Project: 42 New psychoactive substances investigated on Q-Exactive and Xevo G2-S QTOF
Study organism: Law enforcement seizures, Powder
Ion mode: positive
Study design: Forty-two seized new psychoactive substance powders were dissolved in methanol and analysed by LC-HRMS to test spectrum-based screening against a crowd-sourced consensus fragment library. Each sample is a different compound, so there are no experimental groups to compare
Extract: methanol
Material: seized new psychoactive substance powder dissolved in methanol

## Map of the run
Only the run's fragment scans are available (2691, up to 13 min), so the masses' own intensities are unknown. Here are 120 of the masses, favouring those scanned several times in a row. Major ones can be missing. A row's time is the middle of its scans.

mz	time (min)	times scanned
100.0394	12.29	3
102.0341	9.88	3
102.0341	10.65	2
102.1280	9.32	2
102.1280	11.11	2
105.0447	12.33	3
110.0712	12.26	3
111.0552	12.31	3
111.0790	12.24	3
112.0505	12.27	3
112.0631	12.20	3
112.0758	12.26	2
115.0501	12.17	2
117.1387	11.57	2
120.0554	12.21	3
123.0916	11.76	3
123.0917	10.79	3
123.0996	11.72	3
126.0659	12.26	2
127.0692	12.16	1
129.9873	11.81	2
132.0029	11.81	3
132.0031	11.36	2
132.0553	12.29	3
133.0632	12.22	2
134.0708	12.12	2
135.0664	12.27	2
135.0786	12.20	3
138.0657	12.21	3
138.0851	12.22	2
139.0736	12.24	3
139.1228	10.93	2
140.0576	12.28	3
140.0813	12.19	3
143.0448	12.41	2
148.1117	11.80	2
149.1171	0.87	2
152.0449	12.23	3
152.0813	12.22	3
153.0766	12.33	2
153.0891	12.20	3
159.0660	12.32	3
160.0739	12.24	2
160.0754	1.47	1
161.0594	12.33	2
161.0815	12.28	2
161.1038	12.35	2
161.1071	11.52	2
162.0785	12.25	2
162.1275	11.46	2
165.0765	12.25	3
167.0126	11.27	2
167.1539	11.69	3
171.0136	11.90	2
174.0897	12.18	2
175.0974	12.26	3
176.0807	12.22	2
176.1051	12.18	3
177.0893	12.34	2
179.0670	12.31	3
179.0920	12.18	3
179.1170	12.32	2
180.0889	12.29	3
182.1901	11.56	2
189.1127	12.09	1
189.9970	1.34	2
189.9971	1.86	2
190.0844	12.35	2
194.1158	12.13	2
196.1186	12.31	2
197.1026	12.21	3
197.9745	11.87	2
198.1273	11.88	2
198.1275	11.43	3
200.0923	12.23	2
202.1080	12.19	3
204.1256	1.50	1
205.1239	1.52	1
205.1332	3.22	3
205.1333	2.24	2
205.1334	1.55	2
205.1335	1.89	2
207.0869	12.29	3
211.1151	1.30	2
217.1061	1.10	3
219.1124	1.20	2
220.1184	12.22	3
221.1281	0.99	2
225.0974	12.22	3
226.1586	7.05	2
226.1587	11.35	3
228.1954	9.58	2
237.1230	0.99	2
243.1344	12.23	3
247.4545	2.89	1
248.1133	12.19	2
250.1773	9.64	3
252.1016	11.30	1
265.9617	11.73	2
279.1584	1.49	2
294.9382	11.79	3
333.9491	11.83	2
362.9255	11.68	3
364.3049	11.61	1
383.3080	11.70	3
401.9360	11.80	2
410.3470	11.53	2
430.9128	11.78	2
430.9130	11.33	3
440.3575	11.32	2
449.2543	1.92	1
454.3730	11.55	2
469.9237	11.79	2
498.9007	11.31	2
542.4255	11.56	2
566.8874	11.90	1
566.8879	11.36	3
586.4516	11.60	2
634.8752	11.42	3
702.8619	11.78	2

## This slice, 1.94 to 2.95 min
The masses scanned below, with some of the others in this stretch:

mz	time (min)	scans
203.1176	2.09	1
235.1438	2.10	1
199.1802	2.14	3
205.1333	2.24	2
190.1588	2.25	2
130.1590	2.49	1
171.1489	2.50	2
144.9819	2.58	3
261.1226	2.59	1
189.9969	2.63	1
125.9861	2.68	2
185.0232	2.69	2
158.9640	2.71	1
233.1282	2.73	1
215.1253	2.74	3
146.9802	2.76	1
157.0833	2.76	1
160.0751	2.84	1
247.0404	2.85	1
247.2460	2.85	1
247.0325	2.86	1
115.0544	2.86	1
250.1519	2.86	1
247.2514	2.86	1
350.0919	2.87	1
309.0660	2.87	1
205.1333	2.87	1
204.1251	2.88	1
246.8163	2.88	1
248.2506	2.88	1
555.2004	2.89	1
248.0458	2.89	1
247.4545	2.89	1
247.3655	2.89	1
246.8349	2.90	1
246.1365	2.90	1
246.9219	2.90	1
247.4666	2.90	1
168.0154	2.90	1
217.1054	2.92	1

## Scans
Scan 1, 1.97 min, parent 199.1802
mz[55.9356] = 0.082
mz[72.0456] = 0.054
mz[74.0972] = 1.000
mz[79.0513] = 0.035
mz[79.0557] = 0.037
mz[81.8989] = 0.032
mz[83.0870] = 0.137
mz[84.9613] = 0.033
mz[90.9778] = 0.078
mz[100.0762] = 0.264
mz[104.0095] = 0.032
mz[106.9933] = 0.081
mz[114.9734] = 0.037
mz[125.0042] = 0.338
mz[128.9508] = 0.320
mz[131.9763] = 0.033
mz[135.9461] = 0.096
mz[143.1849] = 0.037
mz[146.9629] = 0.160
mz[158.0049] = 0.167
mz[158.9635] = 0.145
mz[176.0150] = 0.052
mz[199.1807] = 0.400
Likely formula C11H22N2O ([M+H]+, ion C11H23N2O+). Confidence 0.91. Class: Organic carbonic acids and derivatives.
Annotated peaks: 72.0456 = C3H6NO+ | 74.0972 = C4H12N+ | 83.0870 = C6H11+ | 100.0762 = C5H10NO+ | 199.1807 = C11H23N2O+ (precursor)
Chance of each structure for C11H22N2O [M+H]+: 3-cyclohexyl-1,1-diethylurea, CCN(CC)C(=O)NC1CCCCC1: 0.36 | something else: 0.64

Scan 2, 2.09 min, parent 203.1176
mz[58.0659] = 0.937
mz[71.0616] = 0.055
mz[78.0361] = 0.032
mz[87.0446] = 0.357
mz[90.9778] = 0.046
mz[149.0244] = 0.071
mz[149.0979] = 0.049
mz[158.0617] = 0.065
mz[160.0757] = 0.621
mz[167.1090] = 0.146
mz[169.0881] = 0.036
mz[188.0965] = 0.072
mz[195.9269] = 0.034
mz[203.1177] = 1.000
The ion is C12H15N2O+. Confidence 0.98.
Annotated peaks: 58.0659 = C3H8N+ | 71.0616 = C3H7N2+ | 149.0979 = C10H13O+ | 158.0617 = C10H8NO+ | 160.0757 = C10H10NO+ | 203.1177 = C12H15N2O+ (precursor)

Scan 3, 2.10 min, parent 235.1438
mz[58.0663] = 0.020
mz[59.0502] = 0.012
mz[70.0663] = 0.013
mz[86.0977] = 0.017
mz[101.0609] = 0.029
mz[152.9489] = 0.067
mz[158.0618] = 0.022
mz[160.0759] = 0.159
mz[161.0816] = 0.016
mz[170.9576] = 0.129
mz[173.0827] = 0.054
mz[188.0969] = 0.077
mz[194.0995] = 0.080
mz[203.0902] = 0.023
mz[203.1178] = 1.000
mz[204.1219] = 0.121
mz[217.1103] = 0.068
Best ion formula, uncertain: C13H19N2O2+. Confidence 0.69.
Annotated peaks: 160.0759 = C10H10NO+ | 203.1178 = C12H15N2O+

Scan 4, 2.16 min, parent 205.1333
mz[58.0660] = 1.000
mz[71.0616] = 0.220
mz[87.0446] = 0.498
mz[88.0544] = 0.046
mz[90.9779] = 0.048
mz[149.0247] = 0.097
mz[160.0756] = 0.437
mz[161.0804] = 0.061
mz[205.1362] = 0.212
Likely formula C12H16N2O ([M+H]+, ion C12H17N2O+). Confidence 1.00.
Annotated peaks: 58.0660 = C3H8N+ | 71.0616 = C3H7N2+ | 160.0756 = C10H10NO+ | 205.1362 = C12H17N2O+ (precursor)

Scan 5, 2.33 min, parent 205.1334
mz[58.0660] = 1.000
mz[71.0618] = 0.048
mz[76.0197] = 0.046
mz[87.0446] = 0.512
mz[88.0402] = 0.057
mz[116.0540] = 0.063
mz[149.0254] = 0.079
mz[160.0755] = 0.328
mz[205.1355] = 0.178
Likely formula C12H16N2O ([M+H]+, ion C12H17N2O+). Confidence 1.00. Class: Indoles and derivatives.
Annotated peaks: 58.0660 = C3H8N+ | 71.0618 = C3H7N2+ | 160.0755 = C10H10NO+ | 205.1355 = C12H17N2O+ (precursor)

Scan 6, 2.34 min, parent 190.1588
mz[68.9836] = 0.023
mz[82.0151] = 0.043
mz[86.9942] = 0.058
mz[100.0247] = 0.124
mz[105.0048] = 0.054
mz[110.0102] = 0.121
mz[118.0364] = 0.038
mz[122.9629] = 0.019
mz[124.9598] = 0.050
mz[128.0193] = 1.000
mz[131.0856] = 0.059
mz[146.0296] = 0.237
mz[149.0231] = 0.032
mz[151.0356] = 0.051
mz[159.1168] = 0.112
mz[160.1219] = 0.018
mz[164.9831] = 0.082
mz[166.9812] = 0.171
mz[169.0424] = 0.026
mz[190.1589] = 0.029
The ion is C13H20N+. Some main peaks are unassigned, so the spectrum may be mixed.

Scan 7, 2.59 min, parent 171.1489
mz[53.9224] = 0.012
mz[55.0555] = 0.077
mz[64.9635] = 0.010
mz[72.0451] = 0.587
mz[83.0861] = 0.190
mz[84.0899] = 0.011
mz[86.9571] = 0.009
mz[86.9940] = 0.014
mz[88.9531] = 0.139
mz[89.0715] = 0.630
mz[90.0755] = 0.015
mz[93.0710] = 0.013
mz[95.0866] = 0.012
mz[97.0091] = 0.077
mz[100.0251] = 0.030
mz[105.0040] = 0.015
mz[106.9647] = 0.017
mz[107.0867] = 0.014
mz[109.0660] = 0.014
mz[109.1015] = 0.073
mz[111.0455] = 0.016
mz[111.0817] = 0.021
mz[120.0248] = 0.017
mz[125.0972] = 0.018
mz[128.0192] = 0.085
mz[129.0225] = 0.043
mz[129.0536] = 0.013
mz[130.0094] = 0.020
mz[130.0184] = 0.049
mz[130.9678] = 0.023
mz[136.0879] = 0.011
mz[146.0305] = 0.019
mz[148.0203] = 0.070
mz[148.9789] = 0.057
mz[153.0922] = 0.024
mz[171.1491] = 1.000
Likely formula C9H18N2O ([M+H]+, ion C9H19N2O+). Confidence 0.90.
Annotated peaks: 55.0555 = C4H7+ | 72.0451 = C3H6NO+ | 83.0861 = C6H11+ | 89.0715 = C3H9N2O+ | 109.1015 = C8H13+ | 171.1491 = C9H19N2O+ (precursor)
Chance of each structure for C9H18N2O [M+H]+: 3-Cyclohexyl-1,1-dimethylurea, CN(C)C(=O)NC1CCCCC1: 0.49 | something else: 0.51

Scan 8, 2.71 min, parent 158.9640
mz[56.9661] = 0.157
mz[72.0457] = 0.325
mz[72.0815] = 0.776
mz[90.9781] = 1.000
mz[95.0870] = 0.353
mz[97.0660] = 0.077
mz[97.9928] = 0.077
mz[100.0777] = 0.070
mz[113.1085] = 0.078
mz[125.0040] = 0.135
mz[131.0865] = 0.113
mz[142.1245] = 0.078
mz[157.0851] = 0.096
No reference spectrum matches. No formula scored well.

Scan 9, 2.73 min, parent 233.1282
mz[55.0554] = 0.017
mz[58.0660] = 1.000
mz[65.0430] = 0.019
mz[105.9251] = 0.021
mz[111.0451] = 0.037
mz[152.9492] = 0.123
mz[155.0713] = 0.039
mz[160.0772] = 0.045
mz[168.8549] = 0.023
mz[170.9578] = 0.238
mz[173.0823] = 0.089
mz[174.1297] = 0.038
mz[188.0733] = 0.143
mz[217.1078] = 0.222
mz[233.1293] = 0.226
Best ion formula, uncertain: C13H17N2O2+. Confidence 0.63.
Annotated peaks: 58.0660 = C3H8N+ | 160.0772 = C10H10NO+ | 233.1293 = C13H17N2O2+ (precursor)

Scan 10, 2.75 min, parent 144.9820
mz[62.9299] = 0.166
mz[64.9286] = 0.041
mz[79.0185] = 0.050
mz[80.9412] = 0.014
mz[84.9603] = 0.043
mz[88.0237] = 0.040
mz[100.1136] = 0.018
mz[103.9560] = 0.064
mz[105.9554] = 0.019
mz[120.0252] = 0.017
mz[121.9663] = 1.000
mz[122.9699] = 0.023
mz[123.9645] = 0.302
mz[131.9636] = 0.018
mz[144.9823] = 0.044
Likely inorganic or metal-containing ion. Confidence 0.80.

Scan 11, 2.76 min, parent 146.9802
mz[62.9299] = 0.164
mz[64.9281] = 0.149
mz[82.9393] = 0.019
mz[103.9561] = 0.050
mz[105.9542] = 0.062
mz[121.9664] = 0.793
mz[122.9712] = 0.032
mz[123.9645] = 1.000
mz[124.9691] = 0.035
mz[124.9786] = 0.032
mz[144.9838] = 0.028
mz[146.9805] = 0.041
Likely inorganic or metal-containing ion. Confidence 0.80.

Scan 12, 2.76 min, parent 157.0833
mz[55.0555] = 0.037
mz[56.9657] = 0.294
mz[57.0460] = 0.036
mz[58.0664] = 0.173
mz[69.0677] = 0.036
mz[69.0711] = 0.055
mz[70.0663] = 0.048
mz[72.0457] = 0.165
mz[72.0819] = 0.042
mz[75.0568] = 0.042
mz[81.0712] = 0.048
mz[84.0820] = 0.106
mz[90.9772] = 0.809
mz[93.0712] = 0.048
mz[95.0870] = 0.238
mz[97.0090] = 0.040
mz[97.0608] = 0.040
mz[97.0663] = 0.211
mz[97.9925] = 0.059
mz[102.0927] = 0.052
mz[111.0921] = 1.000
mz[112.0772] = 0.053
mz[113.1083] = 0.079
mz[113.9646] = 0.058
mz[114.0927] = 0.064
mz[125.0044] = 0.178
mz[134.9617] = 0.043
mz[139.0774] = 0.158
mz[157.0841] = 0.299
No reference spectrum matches. No formula scored well. By mass alone: 111.0921 C6H11N2+.

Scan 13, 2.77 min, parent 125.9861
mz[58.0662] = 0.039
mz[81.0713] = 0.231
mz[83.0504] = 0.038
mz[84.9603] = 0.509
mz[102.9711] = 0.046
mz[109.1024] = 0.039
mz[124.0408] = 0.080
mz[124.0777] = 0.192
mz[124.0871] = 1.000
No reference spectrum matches. No formula scored well.

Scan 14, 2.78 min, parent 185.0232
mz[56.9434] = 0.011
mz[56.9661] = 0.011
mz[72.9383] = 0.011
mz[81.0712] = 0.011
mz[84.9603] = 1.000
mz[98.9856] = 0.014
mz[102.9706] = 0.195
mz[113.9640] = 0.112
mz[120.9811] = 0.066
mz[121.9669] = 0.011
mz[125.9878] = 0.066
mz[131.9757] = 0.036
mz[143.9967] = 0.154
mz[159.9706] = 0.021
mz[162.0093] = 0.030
Likely calcium adduct ion: CaC6H8N3Na+. Confidence 0.73.

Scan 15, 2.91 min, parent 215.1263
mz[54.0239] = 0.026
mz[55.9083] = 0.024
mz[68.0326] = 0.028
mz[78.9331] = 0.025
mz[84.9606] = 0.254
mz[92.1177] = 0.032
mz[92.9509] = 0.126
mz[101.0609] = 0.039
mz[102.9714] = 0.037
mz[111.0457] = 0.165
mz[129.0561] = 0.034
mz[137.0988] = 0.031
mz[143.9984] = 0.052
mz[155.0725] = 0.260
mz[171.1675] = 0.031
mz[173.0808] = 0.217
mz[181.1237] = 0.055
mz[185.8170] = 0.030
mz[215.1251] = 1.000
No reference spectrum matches. No formula scored well. Neutral losses: C3H6 to 173.0808.

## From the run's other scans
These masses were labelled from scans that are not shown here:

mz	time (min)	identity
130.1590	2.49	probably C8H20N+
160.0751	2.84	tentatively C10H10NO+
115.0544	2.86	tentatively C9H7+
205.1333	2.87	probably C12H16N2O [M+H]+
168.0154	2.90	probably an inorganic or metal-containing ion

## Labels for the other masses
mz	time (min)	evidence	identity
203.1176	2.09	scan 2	C12H15N2O+
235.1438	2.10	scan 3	tentatively C13H19N2O2+
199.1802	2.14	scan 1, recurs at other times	probably C11H22N2O [M+H]+ (perhaps background, or a peak's tail)
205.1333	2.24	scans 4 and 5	probably C12H16N2O [M+H]+
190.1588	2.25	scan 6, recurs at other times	probably C13H20N+ (the spectrum may be mixed) (perhaps background, or a peak's tail)
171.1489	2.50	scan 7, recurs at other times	probably C9H18N2O [M+H]+ (perhaps background, or a peak's tail)
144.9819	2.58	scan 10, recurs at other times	probably an inorganic or metal-containing ion (perhaps background, or a peak's tail)
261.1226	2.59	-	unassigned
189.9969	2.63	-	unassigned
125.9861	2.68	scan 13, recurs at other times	unassigned (perhaps background, or a peak's tail)
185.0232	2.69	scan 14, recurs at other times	probably a calcium adduct ion (perhaps background, or a peak's tail)
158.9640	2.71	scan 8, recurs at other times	unassigned (perhaps background, or a peak's tail)
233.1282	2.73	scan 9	tentatively C13H17N2O2+
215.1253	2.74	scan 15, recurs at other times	unassigned (perhaps background, or a peak's tail)
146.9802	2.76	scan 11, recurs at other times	probably an inorganic or metal-containing ion (perhaps background, or a peak's tail)
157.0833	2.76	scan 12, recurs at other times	unassigned (perhaps background, or a peak's tail)
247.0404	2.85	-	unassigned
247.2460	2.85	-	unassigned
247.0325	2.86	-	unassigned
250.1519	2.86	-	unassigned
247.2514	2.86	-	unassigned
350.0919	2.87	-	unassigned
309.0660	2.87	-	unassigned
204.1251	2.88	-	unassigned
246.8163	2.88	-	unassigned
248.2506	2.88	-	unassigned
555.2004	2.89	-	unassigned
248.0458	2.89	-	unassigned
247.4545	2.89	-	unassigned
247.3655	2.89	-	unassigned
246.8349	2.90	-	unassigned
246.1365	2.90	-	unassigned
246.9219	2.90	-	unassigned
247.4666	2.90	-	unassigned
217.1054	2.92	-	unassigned